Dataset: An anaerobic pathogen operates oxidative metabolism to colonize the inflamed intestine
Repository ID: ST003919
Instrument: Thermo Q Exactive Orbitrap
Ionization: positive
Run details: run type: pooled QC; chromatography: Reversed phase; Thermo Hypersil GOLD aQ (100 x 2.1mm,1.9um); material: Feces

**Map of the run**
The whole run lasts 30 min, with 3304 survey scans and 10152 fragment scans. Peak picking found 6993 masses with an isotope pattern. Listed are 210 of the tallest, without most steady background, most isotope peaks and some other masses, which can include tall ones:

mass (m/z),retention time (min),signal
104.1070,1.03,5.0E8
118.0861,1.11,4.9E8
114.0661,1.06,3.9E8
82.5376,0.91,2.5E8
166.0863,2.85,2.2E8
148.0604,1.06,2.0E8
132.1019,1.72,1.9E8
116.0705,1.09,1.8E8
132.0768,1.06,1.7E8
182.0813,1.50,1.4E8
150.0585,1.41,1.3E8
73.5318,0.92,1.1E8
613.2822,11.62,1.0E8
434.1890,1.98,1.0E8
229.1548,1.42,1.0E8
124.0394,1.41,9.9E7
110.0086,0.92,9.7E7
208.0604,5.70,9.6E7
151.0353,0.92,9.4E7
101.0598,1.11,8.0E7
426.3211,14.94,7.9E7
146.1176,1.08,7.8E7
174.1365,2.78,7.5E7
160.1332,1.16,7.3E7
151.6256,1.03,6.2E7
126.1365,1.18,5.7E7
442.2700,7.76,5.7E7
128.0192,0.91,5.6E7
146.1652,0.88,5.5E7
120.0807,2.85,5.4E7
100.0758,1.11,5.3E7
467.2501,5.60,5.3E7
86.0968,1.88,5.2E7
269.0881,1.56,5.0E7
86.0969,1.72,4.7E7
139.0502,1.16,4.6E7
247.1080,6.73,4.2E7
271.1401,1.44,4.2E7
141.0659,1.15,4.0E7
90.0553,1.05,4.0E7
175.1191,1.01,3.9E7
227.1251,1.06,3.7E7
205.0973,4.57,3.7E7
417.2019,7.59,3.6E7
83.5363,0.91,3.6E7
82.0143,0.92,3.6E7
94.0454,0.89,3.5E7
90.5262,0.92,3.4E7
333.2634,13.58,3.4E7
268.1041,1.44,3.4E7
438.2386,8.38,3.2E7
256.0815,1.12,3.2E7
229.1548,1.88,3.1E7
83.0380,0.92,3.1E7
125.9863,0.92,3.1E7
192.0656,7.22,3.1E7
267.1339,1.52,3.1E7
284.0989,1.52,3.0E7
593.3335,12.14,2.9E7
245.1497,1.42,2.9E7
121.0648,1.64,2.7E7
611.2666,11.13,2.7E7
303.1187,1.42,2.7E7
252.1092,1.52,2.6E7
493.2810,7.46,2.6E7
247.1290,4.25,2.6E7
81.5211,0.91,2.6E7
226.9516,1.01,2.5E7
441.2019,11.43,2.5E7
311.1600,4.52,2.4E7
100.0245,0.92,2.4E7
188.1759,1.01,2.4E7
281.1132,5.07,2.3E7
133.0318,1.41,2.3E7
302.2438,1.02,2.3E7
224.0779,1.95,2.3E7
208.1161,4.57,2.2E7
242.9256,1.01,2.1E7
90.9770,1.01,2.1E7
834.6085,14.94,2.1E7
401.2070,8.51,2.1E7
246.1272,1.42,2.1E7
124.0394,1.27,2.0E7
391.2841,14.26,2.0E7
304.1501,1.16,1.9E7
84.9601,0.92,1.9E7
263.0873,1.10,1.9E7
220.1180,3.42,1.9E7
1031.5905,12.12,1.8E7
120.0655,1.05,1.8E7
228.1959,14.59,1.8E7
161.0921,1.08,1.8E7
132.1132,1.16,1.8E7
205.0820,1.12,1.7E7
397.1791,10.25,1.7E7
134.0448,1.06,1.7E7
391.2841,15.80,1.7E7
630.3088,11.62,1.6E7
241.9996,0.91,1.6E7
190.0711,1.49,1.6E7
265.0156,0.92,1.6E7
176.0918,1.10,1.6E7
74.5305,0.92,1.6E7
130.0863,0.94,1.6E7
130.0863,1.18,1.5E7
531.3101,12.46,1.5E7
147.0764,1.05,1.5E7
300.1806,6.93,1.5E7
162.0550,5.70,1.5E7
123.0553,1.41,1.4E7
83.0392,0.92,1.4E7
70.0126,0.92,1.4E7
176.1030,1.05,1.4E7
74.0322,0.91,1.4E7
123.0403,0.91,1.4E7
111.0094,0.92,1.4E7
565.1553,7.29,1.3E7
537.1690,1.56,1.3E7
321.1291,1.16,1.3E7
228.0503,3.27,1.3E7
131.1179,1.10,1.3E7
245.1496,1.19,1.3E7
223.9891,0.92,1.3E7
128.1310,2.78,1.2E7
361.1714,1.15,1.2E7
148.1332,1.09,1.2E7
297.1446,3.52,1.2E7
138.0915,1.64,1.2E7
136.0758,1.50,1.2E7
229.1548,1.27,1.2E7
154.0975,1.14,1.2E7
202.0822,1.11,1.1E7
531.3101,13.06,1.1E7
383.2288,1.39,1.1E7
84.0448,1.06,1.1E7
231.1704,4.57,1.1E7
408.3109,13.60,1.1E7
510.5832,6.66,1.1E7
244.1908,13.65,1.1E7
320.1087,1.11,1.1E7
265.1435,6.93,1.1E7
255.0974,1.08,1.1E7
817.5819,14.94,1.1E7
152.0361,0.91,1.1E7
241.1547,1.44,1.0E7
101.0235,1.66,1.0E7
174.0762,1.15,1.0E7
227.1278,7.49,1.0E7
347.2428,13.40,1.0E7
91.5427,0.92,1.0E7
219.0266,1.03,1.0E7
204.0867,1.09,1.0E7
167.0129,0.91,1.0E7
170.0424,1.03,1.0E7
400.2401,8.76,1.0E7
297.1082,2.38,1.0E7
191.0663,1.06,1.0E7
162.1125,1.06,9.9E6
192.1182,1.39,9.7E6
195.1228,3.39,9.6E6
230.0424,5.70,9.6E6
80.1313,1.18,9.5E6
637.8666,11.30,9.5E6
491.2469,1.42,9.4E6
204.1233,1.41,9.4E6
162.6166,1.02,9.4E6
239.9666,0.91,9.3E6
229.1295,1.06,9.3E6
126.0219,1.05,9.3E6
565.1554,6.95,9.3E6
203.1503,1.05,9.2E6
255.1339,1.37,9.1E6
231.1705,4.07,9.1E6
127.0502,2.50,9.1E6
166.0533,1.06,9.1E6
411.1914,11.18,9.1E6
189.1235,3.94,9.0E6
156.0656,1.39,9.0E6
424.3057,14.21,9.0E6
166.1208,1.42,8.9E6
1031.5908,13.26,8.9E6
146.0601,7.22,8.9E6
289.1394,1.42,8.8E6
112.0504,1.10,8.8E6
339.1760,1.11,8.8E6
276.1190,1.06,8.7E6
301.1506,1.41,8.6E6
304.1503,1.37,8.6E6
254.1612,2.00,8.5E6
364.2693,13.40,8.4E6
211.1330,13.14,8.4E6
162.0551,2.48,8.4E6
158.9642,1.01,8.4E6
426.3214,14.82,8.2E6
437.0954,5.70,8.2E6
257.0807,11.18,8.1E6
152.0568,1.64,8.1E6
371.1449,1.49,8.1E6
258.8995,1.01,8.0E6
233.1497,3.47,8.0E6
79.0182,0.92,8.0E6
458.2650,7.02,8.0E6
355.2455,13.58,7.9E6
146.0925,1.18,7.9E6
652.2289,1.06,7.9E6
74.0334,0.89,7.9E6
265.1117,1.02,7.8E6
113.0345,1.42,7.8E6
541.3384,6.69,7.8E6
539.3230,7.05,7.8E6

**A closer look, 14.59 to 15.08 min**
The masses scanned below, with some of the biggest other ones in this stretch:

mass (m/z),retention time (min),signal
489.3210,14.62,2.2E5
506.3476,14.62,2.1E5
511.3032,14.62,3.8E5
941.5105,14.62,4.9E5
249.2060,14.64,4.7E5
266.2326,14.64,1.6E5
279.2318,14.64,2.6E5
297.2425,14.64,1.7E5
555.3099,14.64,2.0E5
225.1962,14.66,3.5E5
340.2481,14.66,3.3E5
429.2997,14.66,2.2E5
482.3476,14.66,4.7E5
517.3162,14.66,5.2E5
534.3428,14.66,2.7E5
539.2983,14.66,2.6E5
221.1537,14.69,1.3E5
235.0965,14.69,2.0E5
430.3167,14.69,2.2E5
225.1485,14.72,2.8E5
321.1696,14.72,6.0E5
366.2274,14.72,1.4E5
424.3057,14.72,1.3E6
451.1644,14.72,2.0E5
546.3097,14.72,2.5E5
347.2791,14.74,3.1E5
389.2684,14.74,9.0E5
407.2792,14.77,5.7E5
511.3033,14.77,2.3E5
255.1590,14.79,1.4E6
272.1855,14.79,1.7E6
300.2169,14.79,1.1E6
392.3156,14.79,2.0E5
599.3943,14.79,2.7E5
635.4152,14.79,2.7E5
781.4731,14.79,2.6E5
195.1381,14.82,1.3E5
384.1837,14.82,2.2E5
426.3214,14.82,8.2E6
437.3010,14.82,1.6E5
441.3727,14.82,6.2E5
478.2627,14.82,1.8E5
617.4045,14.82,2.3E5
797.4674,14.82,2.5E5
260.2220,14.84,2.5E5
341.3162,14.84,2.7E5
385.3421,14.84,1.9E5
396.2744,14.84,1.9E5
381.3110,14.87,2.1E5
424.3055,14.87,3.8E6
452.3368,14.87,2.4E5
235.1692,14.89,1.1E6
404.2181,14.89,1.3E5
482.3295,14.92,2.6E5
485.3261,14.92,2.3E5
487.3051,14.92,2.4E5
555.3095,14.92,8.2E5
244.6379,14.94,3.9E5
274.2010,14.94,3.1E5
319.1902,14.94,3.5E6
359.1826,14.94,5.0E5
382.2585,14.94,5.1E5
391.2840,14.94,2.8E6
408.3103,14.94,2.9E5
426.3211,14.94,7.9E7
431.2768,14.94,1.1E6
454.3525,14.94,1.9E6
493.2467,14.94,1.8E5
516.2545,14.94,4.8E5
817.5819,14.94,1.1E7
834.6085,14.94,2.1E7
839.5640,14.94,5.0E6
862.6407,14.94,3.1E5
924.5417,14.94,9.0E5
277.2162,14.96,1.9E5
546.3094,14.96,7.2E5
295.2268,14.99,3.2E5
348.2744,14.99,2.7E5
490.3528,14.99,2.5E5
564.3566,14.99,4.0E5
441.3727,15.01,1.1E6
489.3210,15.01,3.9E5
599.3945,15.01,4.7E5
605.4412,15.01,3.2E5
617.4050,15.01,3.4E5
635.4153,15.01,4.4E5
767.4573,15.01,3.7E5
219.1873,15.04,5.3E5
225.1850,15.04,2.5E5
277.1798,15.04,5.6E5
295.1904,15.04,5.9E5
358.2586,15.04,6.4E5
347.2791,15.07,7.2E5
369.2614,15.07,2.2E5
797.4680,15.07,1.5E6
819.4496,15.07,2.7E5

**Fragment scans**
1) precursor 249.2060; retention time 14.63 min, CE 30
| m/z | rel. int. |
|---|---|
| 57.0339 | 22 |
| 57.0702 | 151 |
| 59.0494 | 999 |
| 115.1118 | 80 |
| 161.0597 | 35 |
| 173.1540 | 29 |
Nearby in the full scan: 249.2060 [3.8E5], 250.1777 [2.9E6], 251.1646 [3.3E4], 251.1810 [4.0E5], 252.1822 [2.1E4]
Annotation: C13H29O4+; most likely C13H28O4 as [M+H]+. No structure assigned. Likely class: Organooxygen compounds.
Peaks: 115.1118 = C7H15O+ | 59.0494 = C3H7O+ | 57.0702 = C4H9+
Structure candidates for C13H28O4 [M+H]+, most likely first: Tri(propylene glycol) butyl ether, CCCCOCC(C)OCC(C)OCC(C)O (11%) | 2-[2-(2-butoxypropoxy)propoxy]propan-1-ol, CCCCOC(C)COC(C)COC(C)CO (4%) | 3-[3-(3-butoxypropoxy)propoxy]propan-1-ol, CCCCOCCCOCCCOCCCO (3%) | other (82%)

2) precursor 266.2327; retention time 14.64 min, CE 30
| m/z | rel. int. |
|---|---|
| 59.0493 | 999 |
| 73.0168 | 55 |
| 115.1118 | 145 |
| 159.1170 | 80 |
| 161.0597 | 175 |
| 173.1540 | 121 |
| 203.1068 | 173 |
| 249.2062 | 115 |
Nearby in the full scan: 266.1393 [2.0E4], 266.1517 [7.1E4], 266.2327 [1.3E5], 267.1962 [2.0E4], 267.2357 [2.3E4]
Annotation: Elutes with scan 1, and the two masses fit one molecule, C13H28O4, as [M+H]+ there and [M+NH4]+ here. Tentatively Tri(propylene glycol) butyl ether, CCCCOCC(C)OCC(C)OCC(C)O or a related isomer (C13H28O4, [M+NH4]+).
Peaks: 249.2062 = C13H29O4+ | 173.1540 = C10H21O2+ | 115.1118 = C7H15O+ | 59.0493 = C3H7O+
Structure candidates for C13H28O4 [M+NH4]+, most likely first: Tri(propylene glycol) butyl ether, CCCCOCC(C)OCC(C)OCC(C)O (36%) | 3-[3-(3-butoxypropoxy)propoxy]propan-1-ol, CCCCOCCCOCCCOCCCO (14%) | other (50%)

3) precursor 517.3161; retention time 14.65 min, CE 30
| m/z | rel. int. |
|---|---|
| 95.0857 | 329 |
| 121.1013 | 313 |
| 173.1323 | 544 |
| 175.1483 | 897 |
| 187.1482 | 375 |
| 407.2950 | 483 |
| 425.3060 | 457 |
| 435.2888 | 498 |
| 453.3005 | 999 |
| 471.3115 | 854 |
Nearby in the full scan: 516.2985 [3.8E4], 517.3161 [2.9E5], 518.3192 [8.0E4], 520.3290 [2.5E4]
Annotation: C30H45O7+; most likely C30H44O7 as [M+H]+. No structure assigned.
Peaks: 471.3115 = C29H43O5+ | 453.3005 = C29H41O4+ | 435.2888 = C29H39O3+ | 425.3060 = C28H41O3+ | 407.2950 = C28H39O2+ | 187.1482 = C14H19+ | 175.1483 = C13H19+ | 173.1323 = C13H17+ | 121.1013 = C9H13+ | 95.0857 = C7H11+

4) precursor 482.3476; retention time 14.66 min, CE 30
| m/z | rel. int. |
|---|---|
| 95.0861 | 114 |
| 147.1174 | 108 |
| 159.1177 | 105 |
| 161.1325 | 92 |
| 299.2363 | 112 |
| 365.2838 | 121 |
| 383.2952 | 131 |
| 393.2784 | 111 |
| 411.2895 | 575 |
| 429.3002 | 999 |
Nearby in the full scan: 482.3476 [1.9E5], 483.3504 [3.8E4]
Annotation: C27H48NO6+; most likely C27H44O6 as [M+NH4]+. No structure assigned.
Peaks: 429.3002 = C27H41O4+ | 411.2895 = C27H39O3+ | 393.2784 = C27H37O2+ | 383.2952 = C26H39O2+ | 365.2838 = C26H37O+ | 161.1325 = C12H17+ | 159.1177 = C12H15+ | 147.1174 = C11H15+ | 95.0861 = C7H11+

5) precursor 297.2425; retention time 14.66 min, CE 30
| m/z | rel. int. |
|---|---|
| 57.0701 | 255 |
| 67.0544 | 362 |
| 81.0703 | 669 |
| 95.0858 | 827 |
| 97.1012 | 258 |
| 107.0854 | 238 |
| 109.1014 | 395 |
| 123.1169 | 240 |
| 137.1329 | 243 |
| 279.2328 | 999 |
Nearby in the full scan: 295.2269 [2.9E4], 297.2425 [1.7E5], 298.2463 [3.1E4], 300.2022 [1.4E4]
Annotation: Ion formula C18H33O3+; adduct and structure open.
Peaks: 279.2328 = C18H31O2+ | 137.1329 = C10H17+ | 123.1169 = C9H15+ | 109.1014 = C8H13+ | 107.0854 = C8H11+ | 97.1012 = C7H13+ | 95.0858 = C7H11+ | 81.0703 = C6H9+ | 67.0544 = C5H7+ | 57.0701 = C4H9+

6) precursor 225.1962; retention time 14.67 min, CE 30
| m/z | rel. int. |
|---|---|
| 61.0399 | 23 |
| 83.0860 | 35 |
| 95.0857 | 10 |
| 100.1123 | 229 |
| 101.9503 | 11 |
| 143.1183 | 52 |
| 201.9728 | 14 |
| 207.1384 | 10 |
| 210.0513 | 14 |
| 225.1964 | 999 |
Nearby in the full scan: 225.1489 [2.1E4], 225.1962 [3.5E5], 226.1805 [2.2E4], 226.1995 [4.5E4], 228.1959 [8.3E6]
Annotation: Best structure, with high confidence: Dicyclohexylurea, O=C(NC1CCCCC1)NC1CCCCC1 (C13H24N2O, [M+H]+).
Peaks: 225.1964 = C13H25N2O+ (precursor) | 143.1183 = C7H15N2O+ | 100.1123 = C6H14N+ | 95.0857 = C7H11+ | 83.0860 = C6H11+
Structure candidates for C13H24N2O [M+H]+, most likely first: Dicyclohexylurea, O=C(NC1CCCCC1)NC1CCCCC1 (95%) | other (5%)

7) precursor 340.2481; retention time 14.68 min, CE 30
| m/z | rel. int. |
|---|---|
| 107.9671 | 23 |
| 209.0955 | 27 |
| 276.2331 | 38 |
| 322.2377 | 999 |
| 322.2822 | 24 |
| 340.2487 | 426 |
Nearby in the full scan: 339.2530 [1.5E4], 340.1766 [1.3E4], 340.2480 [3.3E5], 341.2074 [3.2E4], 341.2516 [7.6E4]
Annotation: C19H34NO4+; most likely C19H33NO4 as [M+H]+. No structure assigned.
Peaks: 340.2487 = C19H34NO4+ (precursor) | 322.2377 = C19H32NO3+

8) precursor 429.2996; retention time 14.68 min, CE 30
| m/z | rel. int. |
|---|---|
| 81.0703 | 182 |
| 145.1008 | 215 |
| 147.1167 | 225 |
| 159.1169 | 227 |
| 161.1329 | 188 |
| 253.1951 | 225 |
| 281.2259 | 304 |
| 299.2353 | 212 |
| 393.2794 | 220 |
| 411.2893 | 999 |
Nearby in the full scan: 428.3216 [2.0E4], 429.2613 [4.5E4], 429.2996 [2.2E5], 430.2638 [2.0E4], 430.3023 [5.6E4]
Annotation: Appears at about the same time as scan 4, and the two masses fit one molecule, C27H44O6, as [M+NH4]+ there and [M+H-2H2O]+ here. So this ion is probably C27H41O4+.
Peaks: 411.2893 = C27H39O3+ | 393.2794 = C27H37O2+ | 281.2259 = C21H29+ | 253.1951 = C19H25+ | 161.1329 = C12H17+ | 159.1169 = C12H15+ | 147.1167 = C11H15+ | 145.1008 = C11H13+ | 81.0703 = C6H9+

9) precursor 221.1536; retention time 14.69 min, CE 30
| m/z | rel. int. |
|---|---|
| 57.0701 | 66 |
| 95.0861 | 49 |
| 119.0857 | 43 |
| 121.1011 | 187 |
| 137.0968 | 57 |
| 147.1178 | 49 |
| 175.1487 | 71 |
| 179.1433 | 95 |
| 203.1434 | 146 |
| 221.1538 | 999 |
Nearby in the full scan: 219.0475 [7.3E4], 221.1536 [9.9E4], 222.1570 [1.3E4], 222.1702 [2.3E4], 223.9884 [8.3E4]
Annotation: Ion formula C14H21O2+; adduct and structure open.
Peaks: 221.1538 = C14H21O2+ (precursor) | 203.1434 = C14H19O+ | 179.1433 = C12H19O+ | 175.1487 = C13H19+ | 147.1178 = C11H15+ | 137.0968 = C9H13O+ | 121.1011 = C9H13+ | 119.0857 = C9H11+ | 95.0861 = C7H11+ | 57.0701 = C4H9+

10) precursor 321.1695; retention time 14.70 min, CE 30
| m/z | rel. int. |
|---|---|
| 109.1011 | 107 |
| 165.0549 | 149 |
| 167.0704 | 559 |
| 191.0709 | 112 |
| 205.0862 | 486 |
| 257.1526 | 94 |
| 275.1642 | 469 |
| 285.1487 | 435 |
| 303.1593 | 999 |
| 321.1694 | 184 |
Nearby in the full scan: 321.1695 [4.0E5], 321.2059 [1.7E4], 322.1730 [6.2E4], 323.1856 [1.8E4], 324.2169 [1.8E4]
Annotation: Ion formula C18H25O5+; adduct and structure open.
Peaks: 321.1694 = C18H25O5+ (precursor) | 303.1593 = C18H23O4+ | 285.1487 = C18H21O3+ | 275.1642 = C17H23O3+ | 205.0862 = C12H13O3+ | 191.0709 = C11H11O3+ | 167.0704 = C9H11O3+ | 165.0549 = C9H9O3+ | 109.1011 = C8H13+

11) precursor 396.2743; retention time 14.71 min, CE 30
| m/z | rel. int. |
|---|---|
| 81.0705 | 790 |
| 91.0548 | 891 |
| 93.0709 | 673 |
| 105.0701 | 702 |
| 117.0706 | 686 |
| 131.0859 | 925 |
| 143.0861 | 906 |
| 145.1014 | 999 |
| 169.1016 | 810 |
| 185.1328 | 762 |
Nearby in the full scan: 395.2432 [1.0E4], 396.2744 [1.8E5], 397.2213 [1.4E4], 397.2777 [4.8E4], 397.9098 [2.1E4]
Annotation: Ion formula C22H38NO5+; adduct and structure open.
Peaks: 185.1328 = C14H17+ | 169.1016 = C13H13+ | 145.1014 = C11H13+ | 143.0861 = C11H11+ | 131.0859 = C10H11+ | 117.0706 = C9H9+ | 105.0701 = C8H9+ | 93.0709 = C7H9+ | 91.0548 = C7H7+ | 81.0705 = C6H9+
Structure candidates for C22H34O5 [M+NH4]+, most likely first: 7-F4t-NeuroP, CCC=CCC=CCC1C(O)CC(O)C1C=CC(O)CC=CCCC(=O)O (31%) | 17-F4-NeuroP, CCC=CCC(O)C=CC1C(O)CC(O)C1CC=CCC=CCCC(=O)O (8%) | 20-epi-20-F4t-NeuroP, CCC(O)C=CC1C(O)CC(O)C1CC=CCC=CCC=CCCC(=O)O (5%) | 14-epi-14-F4t-NeuroP, CCC=CCC=CCC(O)C=CC1C(O)CC(O)C1CC=CCCC(=O)O (5%) | CC(=O)OCC1=CC(=O)CC2C1(C)CCC(C)C2(C)CCC(C)CC(=O)O (5%) | other (46%)

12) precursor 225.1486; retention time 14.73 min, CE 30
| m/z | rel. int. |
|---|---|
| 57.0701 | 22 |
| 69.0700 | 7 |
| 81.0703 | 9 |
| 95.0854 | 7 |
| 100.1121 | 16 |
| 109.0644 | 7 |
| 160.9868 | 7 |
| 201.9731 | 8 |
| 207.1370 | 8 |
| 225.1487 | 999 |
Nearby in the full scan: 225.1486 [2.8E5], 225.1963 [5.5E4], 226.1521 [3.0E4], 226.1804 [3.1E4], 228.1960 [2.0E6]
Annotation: Ion formula C13H21O3+; adduct and structure open.
Peaks: 225.1487 = C13H21O3+ (precursor) | 109.0644 = C7H9O+ | 95.0854 = C7H11+ | 81.0703 = C6H9+ | 69.0700 = C5H9+ | 57.0701 = C4H9+

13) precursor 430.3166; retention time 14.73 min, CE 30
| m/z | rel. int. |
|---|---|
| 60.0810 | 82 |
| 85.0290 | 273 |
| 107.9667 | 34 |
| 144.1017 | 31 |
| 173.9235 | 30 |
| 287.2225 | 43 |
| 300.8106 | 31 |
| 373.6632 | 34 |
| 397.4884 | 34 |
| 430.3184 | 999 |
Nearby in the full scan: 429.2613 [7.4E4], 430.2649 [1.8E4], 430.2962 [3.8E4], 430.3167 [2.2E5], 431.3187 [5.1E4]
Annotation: CAR 16:1;O2, C23H43NO6, [M+H]+; acylcarnitine by its class-specific fragments.
Peaks: 430.3184 = C23H44NO6+ (precursor) | 287.2225 = C16H31O4+ | 144.1017 = C7H14NO2+ | 85.0290 = C4H5O2+ | 60.0810 = C3H10N+

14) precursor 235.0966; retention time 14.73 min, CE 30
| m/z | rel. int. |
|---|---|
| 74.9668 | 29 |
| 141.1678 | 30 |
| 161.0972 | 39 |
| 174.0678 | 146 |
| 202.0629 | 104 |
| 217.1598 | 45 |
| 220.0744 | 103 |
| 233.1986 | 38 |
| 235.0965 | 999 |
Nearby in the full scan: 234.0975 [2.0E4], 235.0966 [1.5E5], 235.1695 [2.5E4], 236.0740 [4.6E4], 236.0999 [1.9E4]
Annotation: Best ion formula, uncertain: C13H15O4+. The call may need more than this one scan.

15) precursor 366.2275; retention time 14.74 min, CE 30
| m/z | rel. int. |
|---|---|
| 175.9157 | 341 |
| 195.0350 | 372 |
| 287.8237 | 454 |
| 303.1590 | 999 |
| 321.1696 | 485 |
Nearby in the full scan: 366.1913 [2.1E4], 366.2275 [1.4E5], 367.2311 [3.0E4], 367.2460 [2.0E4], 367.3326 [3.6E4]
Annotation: Best ion formula, uncertain: C20H32NO5+.
Peaks: 321.1696 = C18H25O5+ | 303.1590 = C18H23O4+

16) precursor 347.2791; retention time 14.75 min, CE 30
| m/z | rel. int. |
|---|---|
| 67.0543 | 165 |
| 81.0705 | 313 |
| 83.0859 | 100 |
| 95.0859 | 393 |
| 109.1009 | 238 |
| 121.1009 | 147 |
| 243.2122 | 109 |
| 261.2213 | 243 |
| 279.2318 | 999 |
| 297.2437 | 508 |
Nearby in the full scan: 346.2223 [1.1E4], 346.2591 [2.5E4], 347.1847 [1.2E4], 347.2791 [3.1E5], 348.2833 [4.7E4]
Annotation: C19H39O5+; most likely C19H38O5 as [M+H]+. No structure assigned.
Peaks: 297.2437 = C18H33O3+ | 279.2318 = C18H31O2+ | 261.2213 = C18H29O+ | 121.1009 = C9H13+ | 109.1009 = C8H13+ | 95.0859 = C7H11+ | 83.0859 = C6H11+ | 81.0705 = C6H9+ | 67.0543 = C5H7+
Structure candidates for C19H38O5 [M+H]+, most likely first: 9,18-dihydroxy-10-methoxyoctadecanoic acid, COC(CCCCCCCCO)C(O)CCCCCCCC(=O)O (5%) | 10,18-dihydroxy-9-methoxyoctadecanoic acid, COC(CCCCCCCC(=O)O)C(O)CCCCCCCCO (5%) | methyl 9,10,18-trihydroxyoctadecanoate, COC(=O)CCCCCCCC(O)C(O)CCCCCCCCO (3%) | other (87%)

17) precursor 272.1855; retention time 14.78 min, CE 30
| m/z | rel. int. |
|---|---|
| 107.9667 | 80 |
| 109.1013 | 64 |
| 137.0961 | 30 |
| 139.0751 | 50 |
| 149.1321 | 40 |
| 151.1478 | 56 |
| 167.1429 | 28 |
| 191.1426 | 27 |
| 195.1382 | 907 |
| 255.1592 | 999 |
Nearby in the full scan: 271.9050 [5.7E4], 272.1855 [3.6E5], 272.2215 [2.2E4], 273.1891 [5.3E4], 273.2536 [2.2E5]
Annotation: Ion formula C14H26NO4+; adduct and structure open.
Peaks: 255.1592 = C14H23O4+ | 195.1382 = C12H19O2+ | 151.1478 = C11H19+ | 139.0751 = C8H11O2+ | 109.1013 = C8H13+

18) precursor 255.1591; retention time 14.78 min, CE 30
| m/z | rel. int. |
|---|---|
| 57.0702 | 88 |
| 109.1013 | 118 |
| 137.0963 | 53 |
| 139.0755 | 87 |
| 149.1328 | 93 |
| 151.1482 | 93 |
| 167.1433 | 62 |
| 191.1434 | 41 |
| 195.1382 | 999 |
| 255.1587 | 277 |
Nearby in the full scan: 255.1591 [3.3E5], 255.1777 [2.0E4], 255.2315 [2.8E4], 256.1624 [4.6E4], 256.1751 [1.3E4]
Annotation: Elutes with scan 17, which has this ion among its fragments, so it may be a piece formed before the scan. From this scan alone: Ion formula C14H23O4+; adduct and structure open.
Peaks: 255.1587 = C14H23O4+ (precursor) | 195.1382 = C12H19O2+ | 191.1434 = C13H19O+ | 167.1433 = C11H19O+ | 151.1482 = C11H19+ | 149.1328 = C11H17+ | 139.0755 = C8H11O2+ | 137.0963 = C9H13O+ | 109.1013 = C8H13+ | 57.0702 = C4H9+

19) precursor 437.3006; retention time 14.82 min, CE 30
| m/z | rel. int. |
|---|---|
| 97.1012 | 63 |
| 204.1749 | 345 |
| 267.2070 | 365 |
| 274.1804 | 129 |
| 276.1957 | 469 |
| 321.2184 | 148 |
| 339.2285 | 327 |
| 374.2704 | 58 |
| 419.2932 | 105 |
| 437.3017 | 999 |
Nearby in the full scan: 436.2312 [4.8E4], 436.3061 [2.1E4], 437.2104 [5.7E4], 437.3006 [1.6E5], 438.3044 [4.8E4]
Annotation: Ion formula C24H41N2O5+; adduct and structure open.
Peaks: 437.3017 = C24H41N2O5+ (precursor) | 374.2704 = C23H36NO3+ | 339.2285 = C18H31N2O4+ | 321.2184 = C18H29N2O3+ | 276.1957 = C17H26NO2+ | 274.1804 = C17H24NO2+ | 267.2070 = C15H27N2O2+ | 204.1749 = C14H22N+ | 97.1012 = C7H13+

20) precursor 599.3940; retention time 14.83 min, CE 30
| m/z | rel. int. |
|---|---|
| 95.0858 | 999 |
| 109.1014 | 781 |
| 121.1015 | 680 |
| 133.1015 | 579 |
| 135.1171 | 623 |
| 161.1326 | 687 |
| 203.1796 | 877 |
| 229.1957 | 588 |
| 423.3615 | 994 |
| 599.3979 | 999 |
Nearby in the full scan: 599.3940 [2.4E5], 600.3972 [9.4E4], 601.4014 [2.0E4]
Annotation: Ion formula C36H55O7+; adduct and structure open.
Peaks: 599.3979 = C36H55O7+ (precursor) | 423.3615 = C30H47O+ | 229.1957 = C17H25+ | 203.1796 = C15H23+ | 161.1326 = C12H17+ | 135.1171 = C10H15+ | 133.1015 = C10H13+ | 121.1015 = C9H13+ | 109.1014 = C8H13+ | 95.0858 = C7H11+

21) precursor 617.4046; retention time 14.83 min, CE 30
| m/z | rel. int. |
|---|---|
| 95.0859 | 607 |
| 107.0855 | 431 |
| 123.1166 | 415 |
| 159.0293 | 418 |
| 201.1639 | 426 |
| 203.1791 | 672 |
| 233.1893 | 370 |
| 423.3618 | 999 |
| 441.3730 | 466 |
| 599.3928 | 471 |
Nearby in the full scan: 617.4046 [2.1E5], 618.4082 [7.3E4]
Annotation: Ion formula C36H57O8+; adduct and structure open.
Peaks: 599.3928 = C36H55O7+ | 441.3730 = C30H49O2+ | 423.3618 = C30H47O+ | 233.1893 = C16H25O+ | 203.1791 = C15H23+ | 201.1639 = C15H21+ | 159.0293 = C6H7O5+ | 123.1166 = C9H15+ | 107.0855 = C8H11+ | 95.0859 = C7H11+

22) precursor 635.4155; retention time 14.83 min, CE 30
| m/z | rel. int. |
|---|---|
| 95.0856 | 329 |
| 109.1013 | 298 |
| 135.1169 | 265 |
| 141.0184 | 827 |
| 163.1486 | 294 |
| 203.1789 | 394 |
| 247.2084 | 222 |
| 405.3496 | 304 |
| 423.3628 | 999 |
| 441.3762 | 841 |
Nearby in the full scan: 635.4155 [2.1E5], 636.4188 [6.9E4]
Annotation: Ion formula C36H59O9+; adduct and structure open.
Peaks: 423.3628 = C30H47O+ | 203.1789 = C15H23+ | 163.1486 = C12H19+ | 141.0184 = C6H5O4+ | 135.1169 = C10H15+ | 109.1013 = C8H13+ | 95.0856 = C7H11+

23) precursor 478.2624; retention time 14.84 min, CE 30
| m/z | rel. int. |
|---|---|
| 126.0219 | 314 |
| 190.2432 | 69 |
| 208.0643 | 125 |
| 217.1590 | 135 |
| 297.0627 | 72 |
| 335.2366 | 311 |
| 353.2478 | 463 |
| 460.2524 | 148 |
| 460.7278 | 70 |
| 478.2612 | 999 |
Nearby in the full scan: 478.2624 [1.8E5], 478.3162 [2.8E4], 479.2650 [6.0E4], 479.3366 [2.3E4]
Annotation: Ion formula C26H40NO5S+; adduct and structure open. Likely class: Steroids and steroid derivatives.
Peaks: 478.2612 = C26H40NO5S+ (precursor) | 460.2524 = C26H38NO4S+ | 353.2478 = C24H33O2+ | 335.2366 = C24H31O+ | 217.1590 = C15H21O+ | 208.0643 = C7H14NO4S+ | 126.0219 = C2H8NO3S+

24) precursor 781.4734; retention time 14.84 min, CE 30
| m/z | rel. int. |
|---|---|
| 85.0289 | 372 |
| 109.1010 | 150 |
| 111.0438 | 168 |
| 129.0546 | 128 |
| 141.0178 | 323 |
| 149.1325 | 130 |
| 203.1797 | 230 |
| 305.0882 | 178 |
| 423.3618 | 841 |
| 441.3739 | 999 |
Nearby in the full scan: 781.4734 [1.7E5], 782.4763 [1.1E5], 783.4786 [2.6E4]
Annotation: C42H69O13+; most likely C42H68O13 as [M+H]+. No structure assigned.
Peaks: 441.3739 = C30H49O2+ | 423.3618 = C30H47O+ | 203.1797 = C15H23+ | 149.1325 = C11H17+ | 141.0178 = C6H5O4+ | 129.0546 = C6H9O3+ | 111.0438 = C6H7O2+ | 109.1010 = C8H13+ | 85.0289 = C4H5O2+

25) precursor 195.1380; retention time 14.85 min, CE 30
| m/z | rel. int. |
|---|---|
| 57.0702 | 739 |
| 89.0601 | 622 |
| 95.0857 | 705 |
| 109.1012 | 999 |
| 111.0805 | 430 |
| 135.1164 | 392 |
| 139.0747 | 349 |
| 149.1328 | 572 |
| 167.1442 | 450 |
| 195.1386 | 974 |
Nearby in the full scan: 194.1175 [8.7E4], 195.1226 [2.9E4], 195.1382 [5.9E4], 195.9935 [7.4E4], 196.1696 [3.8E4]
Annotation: Appears at about the same time as scan 17, whose fragments include this mass, so it may be a piece formed before the scan. From this scan alone: C12H19O2+; most likely C12H18O2 as [M+H]+. No structure assigned.
Peaks: 195.1386 = C12H19O2+ (precursor) | 149.1328 = C11H17+ | 139.0747 = C8H11O2+ | 135.1164 = C10H15+ | 111.0805 = C7H11O+ | 109.1012 = C8H13+ | 95.0857 = C7H11+ | 57.0702 = C4H9+

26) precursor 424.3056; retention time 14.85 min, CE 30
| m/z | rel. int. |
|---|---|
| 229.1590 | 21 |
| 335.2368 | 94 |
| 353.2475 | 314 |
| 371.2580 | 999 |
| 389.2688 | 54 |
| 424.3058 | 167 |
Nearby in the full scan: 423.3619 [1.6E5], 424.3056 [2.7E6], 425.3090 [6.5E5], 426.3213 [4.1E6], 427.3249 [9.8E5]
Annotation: Ion formula C24H42NO5+; adduct and structure open.
Peaks: 424.3058 = C24H42NO5+ (precursor) | 389.2688 = C24H37O4+ | 371.2580 = C24H35O3+ | 353.2475 = C24H33O2+ | 335.2368 = C24H31O+

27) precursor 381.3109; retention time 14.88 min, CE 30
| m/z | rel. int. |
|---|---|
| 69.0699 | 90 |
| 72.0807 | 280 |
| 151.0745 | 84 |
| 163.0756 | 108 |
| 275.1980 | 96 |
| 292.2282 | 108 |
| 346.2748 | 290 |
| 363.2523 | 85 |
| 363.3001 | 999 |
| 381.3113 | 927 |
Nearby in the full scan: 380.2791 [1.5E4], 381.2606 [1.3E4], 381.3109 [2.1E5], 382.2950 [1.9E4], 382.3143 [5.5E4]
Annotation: C22H41N2O3+; most likely C22H40N2O3 as [M+H]+. No structure assigned.
Peaks: 381.3113 = C22H41N2O3+ (precursor) | 363.3001 = C22H39N2O2+ | 346.2748 = C22H36NO2+ | 292.2282 = C18H30NO2+ | 163.0756 = C10H11O2+ | 151.0745 = C9H11O2+ | 72.0807 = C4H10N+ | 69.0699 = C5H9+

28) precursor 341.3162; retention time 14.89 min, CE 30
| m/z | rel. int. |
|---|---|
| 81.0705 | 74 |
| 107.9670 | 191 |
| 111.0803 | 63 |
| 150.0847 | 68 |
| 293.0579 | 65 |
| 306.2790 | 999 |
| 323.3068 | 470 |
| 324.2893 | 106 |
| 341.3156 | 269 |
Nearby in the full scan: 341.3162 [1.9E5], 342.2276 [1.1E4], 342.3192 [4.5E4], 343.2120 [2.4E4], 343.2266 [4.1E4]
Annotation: Ion formula C20H41N2O2+; adduct and structure open.
Peaks: 341.3156 = C20H41N2O2+ (precursor) | 324.2893 = C20H38NO2+ | 323.3068 = C20H39N2O+ | 306.2790 = C20H36NO+ | 111.0803 = C7H11O+ | 81.0705 = C6H9+

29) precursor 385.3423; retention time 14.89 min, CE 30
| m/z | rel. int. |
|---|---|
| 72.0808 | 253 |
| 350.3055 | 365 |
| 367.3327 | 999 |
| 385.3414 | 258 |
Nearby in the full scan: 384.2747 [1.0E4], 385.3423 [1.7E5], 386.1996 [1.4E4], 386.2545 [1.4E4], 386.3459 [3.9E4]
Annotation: C22H45N2O3+; most likely C22H44N2O3 as [M+H]+. No structure assigned.
Peaks: 385.3414 = C22H45N2O3+ (precursor) | 367.3327 = C22H43N2O2+ | 350.3055 = C22H40NO2+ | 72.0808 = C4H10N+

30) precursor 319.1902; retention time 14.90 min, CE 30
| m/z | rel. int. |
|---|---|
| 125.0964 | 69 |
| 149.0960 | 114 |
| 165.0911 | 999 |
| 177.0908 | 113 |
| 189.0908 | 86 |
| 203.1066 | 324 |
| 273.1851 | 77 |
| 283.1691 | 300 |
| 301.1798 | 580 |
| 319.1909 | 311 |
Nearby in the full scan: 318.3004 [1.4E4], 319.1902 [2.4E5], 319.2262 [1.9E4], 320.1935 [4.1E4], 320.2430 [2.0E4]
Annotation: Ion formula C19H27O4+; adduct and structure open.
Peaks: 319.1909 = C19H27O4+ (precursor) | 301.1798 = C19H25O3+ | 283.1691 = C19H23O2+ | 273.1851 = C18H25O2+ | 203.1066 = C13H15O2+ | 189.0908 = C12H13O2+ | 177.0908 = C11H13O2+ | 165.0911 = C10H13O2+ | 149.0960 = C10H13O+ | 125.0964 = C8H13O+

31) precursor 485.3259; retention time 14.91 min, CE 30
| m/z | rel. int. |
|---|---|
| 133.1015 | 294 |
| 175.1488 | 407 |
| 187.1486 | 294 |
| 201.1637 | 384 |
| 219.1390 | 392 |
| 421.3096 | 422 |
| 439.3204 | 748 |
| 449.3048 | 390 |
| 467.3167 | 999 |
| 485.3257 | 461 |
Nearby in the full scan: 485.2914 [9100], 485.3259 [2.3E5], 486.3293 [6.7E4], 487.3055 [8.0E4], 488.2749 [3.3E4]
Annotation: Ion formula C30H45O5+; adduct and structure open.
Peaks: 485.3257 = C30H45O5+ (precursor) | 467.3167 = C30H43O4+ | 449.3048 = C30H41O3+ | 439.3204 = C29H43O3+ | 421.3096 = C29H41O2+ | 219.1390 = C14H19O2+ | 201.1637 = C15H21+ | 187.1486 = C14H19+ | 175.1488 = C13H19+ | 133.1015 = C10H13+

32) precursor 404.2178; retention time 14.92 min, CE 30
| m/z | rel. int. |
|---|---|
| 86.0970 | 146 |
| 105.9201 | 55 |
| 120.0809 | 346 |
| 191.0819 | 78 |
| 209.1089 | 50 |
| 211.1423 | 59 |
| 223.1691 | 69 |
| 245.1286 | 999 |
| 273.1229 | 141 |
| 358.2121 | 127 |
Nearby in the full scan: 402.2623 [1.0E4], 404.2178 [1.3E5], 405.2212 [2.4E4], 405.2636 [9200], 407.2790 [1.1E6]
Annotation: Best ion formula, uncertain: C21H30N3O5+.
Peaks: 358.2121 = C20H28N3O3+ | 273.1229 = C15H17N2O3+ | 245.1286 = C14H17N2O2+ | 223.1691 = C14H23O2+ | 191.0819 = C10H11N2O2+ | 120.0809 = C8H10N+ | 86.0970 = C5H12N+

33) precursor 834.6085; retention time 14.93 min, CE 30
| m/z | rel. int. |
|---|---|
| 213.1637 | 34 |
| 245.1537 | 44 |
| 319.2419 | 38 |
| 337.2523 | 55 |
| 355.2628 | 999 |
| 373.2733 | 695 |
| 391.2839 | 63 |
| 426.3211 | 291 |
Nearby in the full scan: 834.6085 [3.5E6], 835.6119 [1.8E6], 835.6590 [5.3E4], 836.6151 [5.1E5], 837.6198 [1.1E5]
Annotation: Ion formula C48H84NO10+; adduct and structure open.
Peaks: 426.3211 = C24H44NO5+ | 391.2839 = C24H39O4+ | 373.2733 = C24H37O3+ | 355.2628 = C24H35O2+ | 337.2523 = C24H33O+ | 245.1537 = C16H21O2+

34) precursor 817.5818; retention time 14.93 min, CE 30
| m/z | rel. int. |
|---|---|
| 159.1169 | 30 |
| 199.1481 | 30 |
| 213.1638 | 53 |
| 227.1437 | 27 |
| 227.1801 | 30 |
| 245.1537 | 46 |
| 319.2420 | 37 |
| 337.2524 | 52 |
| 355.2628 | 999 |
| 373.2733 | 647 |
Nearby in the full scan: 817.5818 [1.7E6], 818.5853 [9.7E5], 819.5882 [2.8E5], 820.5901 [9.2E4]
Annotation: Elutes with scan 33, and together they fit one molecule, C48H80O10, as [M+NH4]+ there and [M+H]+ here. That would make the ion C48H81O10+.
Peaks: 373.2733 = C24H37O3+ | 355.2628 = C24H35O2+ | 337.2524 = C24H33O+ | 245.1537 = C16H21O2+ | 213.1638 = C16H21+

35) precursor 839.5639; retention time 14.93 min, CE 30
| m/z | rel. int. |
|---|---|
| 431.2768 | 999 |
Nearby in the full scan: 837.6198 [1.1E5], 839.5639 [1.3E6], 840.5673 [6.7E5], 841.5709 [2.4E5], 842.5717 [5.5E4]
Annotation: Comes out with scan 33, and together they fit one molecule, C48H80O10, as [M+NH4]+ there and [M+Na]+ here. That would make the ion C48H80NaO10+.
Peaks: 431.2768 = C24H40NaO5+

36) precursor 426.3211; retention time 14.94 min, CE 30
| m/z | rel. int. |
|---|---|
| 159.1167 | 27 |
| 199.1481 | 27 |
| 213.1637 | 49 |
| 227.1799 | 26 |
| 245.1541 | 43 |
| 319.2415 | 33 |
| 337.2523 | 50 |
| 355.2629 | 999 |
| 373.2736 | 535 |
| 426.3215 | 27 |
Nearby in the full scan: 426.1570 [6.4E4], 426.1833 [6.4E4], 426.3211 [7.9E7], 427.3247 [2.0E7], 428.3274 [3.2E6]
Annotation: cholic acid, C24H40O5, [M+NH4]+, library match (level 2). SMILES CC(CCC(=O)O)C1CCC2C3C(O)CC4CC(O)CCC4(C)C3CC(O)C12C.
Peaks: 426.3215 = C24H44NO5+ (precursor) | 373.2736 = C24H37O3+ | 355.2629 = C24H35O2+ | 337.2523 = C24H33O+ | 227.1799 = C17H23+ | 213.1637 = C16H21+ | 199.1481 = C15H19+ | 159.1167 = C12H15+

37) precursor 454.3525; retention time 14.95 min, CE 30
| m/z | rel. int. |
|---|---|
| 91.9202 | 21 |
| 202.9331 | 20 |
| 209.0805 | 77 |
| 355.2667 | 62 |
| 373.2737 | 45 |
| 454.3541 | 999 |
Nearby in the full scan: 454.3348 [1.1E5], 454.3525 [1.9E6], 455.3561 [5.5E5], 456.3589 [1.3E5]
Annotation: Best ion formula, uncertain: C26H48NO5+.
Peaks: 454.3541 = C26H48NO5+ (precursor) | 373.2737 = C24H37O3+ | 209.0805 = C11H13O4+

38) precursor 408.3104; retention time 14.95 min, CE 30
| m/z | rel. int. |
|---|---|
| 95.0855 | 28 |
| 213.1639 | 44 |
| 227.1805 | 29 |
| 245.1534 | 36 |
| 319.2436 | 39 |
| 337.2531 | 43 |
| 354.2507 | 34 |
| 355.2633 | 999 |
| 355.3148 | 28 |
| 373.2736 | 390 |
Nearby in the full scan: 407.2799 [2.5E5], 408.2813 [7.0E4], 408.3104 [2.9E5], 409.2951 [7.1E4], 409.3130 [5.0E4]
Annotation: Ion formula C24H42NO4+; adduct and structure open.
Peaks: 373.2736 = C24H37O3+ | 355.2633 = C24H35O2+ | 337.2531 = C24H33O+ | 213.1639 = C16H21+
Structure candidates for C24H38O4 [M+NH4]+, most likely first: Apocholic acid, CC(CCC(=O)O)C1CCC2=C3CCC4CC(O)CCC4(C)C3CC(O)C21C (20%) | 7alpha-hydroxy-3-oxo-5beta-cholan-24-oate, CC(CCC(=O)O)C1CCC2C3C(O)CC4CC(=O)CCC4(C)C3CCC12C (7%) | other (73%)

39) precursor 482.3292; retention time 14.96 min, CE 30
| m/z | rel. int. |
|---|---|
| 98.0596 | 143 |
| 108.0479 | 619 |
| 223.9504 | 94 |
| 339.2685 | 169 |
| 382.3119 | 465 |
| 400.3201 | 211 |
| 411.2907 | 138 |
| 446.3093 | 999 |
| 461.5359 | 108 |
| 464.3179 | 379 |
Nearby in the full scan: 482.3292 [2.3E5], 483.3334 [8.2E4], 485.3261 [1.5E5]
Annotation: C27H48NO4S+; most likely C27H47NO4S as [M+H]+. No structure assigned.
Peaks: 446.3093 = C27H44NO2S+ | 400.3201 = C26H42NO2+ | 382.3119 = C26H40NO+ | 339.2685 = C24H35O+ | 108.0479 = C3H10NOS+ | 98.0596 = C5H8NO+
Structure candidates for C27H47NO4S [M+H]+, most likely first: CC(CCC(=O)NCCS(C)=O)C1CCC2C3C(O)CC4CC(O)CCC4(C)C3CCC12C (27%) | CC(CCC(=O)NCCS(C)=O)C1CCC2C3CCC4CC(O)CCC4(C)C3CC(O)C12C (11%) | CC(CCC(=O)NCCS(C)=O)C1CCC2C3CC(O)C4CC(O)CCC4(C)C3CCC12C (in silico) (6%) | other (56%)

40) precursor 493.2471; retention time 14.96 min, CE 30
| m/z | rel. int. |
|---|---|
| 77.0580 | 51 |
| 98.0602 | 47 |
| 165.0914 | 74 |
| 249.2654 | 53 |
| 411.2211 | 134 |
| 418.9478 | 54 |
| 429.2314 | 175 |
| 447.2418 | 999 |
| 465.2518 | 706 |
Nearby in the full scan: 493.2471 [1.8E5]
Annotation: Precursor loses CO to 465.2518, CH2O2 to 447.2418, CH2O2 + H2O to 429.2314. Low-mass fragments fit 165.0914 C10H13O2+.

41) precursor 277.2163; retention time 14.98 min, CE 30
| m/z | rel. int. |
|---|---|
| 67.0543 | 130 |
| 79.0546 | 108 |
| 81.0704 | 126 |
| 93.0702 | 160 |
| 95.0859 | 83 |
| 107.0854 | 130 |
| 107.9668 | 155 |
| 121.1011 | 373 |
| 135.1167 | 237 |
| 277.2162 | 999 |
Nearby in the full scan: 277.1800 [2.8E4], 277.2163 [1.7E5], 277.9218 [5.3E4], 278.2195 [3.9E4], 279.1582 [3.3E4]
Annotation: Ion formula C18H29O2+; adduct and structure open. Likely class: Fatty Acyls.
Peaks: 277.2162 = C18H29O2+ (precursor) | 135.1167 = C10H15+ | 121.1011 = C9H13+ | 107.0854 = C8H11+ | 95.0859 = C7H11+ | 93.0702 = C7H9+ | 81.0704 = C6H9+ | 79.0546 = C6H7+ | 67.0543 = C5H7+

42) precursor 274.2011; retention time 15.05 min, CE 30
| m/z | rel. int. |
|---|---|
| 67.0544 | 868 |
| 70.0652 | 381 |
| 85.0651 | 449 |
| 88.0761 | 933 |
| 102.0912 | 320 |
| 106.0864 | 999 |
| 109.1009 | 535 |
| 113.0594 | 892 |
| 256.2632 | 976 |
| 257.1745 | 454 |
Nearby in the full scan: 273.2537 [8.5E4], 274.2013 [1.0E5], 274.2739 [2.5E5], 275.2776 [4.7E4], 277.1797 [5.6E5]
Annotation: Ion formula C14H28NO4+; adduct and structure open.
Peaks: 257.1745 = C14H25O4+ | 113.0594 = C6H9O2+ | 109.1009 = C8H13+ | 85.0651 = C5H9O+ | 67.0544 = C5H7+

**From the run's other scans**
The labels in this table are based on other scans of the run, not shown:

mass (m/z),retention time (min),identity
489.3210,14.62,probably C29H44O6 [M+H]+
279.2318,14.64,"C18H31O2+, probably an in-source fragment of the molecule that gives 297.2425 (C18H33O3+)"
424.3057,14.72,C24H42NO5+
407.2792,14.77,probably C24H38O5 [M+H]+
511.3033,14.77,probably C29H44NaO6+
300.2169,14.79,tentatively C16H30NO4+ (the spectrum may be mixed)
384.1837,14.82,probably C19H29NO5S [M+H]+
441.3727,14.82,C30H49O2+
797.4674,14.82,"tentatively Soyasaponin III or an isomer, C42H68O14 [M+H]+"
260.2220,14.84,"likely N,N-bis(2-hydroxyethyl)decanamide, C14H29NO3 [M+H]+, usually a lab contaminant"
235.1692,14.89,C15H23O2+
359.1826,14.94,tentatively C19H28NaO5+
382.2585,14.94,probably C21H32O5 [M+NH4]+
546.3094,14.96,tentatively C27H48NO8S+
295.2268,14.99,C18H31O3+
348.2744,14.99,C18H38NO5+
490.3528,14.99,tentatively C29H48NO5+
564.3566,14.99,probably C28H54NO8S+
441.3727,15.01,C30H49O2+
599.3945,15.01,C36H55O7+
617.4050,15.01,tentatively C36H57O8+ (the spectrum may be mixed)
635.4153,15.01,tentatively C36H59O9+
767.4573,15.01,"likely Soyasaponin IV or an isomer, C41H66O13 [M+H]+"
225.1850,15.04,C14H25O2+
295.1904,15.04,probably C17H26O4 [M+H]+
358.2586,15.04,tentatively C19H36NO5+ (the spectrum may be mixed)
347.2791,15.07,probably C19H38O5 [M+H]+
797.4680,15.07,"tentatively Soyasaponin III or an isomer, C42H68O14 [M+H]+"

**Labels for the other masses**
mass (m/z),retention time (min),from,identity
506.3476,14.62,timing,probably [M+NH4]+ of the molecule that gives 489.3210 (C29H44O6)
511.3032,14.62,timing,probably [M+Na]+ of the molecule that gives 489.3210 (C29H44O6)
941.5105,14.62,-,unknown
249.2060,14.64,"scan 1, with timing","probably [M+H]+ of the molecule that gives 266.2326 (tentatively Tri(propylene glycol) butyl ether or an isomer), usually a lab contaminant"
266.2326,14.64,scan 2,"tentatively Tri(propylene glycol) butyl ether or an isomer, C13H28O4 [M+NH4]+, usually a lab contaminant"
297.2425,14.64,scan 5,C18H33O3+
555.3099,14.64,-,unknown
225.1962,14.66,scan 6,"Dicyclohexylurea, C13H24N2O [M+H]+, usually a lab contaminant"
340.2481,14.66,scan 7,probably C19H33NO4 [M+H]+
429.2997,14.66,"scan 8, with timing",probably [M+H-2H2O]+ of the molecule that gives 482.3476 (C27H44O6)
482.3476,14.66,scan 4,probably C27H44O6 [M+NH4]+
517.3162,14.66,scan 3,probably C30H44O7 [M+H]+
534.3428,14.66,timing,probably [M+NH4]+ of the molecule that gives 517.3162 (C30H44O7)
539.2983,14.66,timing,probably [M+Na]+ of the molecule that gives 517.3162 (C30H44O7)
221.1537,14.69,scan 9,C14H21O2+
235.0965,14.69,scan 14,tentatively C13H15O4+
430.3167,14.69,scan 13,"CAR 16:1;O2, C23H43NO6 [M+H]+"
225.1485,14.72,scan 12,C13H21O3+
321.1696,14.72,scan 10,C18H25O5+
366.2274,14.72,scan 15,tentatively C20H32NO5+
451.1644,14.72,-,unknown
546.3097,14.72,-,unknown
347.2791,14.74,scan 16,probably C19H38O5 [M+H]+
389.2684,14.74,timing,probably [M+H-H2O]+ of the molecule that gives 407.2792 (C24H38O5)
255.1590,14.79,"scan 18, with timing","C14H23O4+, probably an in-source fragment of the molecule that gives 272.1855 (C14H26NO4+)"
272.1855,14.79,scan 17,C14H26NO4+
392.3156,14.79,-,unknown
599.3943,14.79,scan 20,C36H55O7+
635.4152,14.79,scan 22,C36H59O9+
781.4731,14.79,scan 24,probably C42H68O13 [M+H]+
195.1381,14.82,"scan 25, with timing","C12H19O2+, probably an in-source fragment of the molecule that gives 272.1855 (C14H26NO4+)"
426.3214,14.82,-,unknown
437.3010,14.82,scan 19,C24H41N2O5+
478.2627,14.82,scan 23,C26H40NO5S+
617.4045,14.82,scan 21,C36H57O8+
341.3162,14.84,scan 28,C20H41N2O2+
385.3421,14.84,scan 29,probably C22H44N2O3 [M+H]+
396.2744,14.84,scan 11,C22H38NO5+
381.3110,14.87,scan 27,probably C22H40N2O3 [M+H]+
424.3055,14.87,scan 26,C24H42NO5+
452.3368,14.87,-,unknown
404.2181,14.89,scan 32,tentatively C21H30N3O5+
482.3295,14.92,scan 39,probably C27H47NO4S [M+H]+
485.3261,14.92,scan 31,C30H45O5+
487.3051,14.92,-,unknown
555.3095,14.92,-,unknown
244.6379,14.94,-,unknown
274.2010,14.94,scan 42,C14H28NO4+
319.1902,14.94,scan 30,C19H27O4+
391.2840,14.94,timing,probably [M+H-H2O]+ of the molecule that gives 426.3211 (putatively cholic acid)
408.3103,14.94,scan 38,C24H42NO4+
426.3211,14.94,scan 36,"putatively cholic acid, C24H40O5 [M+NH4]+"
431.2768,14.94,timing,probably [M+Na]+ of the molecule that gives 426.3211 (putatively cholic acid)
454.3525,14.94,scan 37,tentatively C26H48NO5+
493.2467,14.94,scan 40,unknown
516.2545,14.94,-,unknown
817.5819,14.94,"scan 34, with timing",probably [2M+H]+ of the molecule that gives 426.3211 (putatively cholic acid)
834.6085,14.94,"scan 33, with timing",probably [2M+NH4]+ of the molecule that gives 426.3211 (putatively cholic acid)
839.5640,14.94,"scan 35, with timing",probably [2M+Na]+ of the molecule that gives 426.3211 (putatively cholic acid)
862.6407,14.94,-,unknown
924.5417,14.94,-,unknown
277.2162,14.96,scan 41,C18H29O2+
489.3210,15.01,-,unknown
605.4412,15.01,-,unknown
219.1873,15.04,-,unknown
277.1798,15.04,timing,probably [M+H-H2O]+ of the molecule that gives 295.1904 (C17H26O4)
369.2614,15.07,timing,probably [M+Na]+ of the molecule that gives 347.2791 (C19H38O5)
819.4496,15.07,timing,probably [M+Na]+ of the molecule that gives 797.4680 (tentatively Soyasaponin III or an isomer)

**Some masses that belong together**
- At 14.62 min, 3 masses probably come from one molecule, C29H44O6: 489.3210 [M+H]+, 511.3032 [M+Na]+ and 506.3476 [M+NH4]+.
- At 14.64 min, 2 masses probably come from one molecule, tentatively Tri(propylene glycol) butyl ether or an isomer (C13H28O4), usually a lab contaminant: 266.2326 [M+NH4]+ and 249.2060 [M+H]+.
- At 14.66 min, 3 masses probably come from one molecule, C30H44O7: 517.3162 [M+H]+, 539.2983 [M+Na]+ and 534.3428 [M+NH4]+.
- At 14.66 min, 2 masses probably come from one molecule, C27H44O6: 482.3476 [M+NH4]+ and 429.2997 [M+H-2H2O]+.
- At 14.77 min, 2 masses probably come from one molecule, C24H38O5: 407.2792 [M+H]+ and 389.2684 [M+H-H2O]+.
- At 14.94 min, 6 masses probably come from one molecule, putatively cholic acid (C24H40O5): 426.3211 [M+NH4]+, 431.2768 [M+Na]+, 391.2840 [M+H-H2O]+, 817.5819 [2M+H]+, 839.5640 [2M+Na]+ and 834.6085 [2M+NH4]+.
- At 15.04 min, 2 masses probably come from one molecule, C17H26O4: 295.1904 [M+H]+ and 277.1798 [M+H-H2O]+.
- At 15.07 min, 2 masses probably come from one molecule, tentatively Soyasaponin III or an isomer (C42H68O14): 797.4680 [M+H]+ and 819.4496 [M+Na]+.
- At 15.07 min, 2 masses probably come from one molecule, C19H38O5: 347.2791 [M+H]+ and 369.2614 [M+Na]+.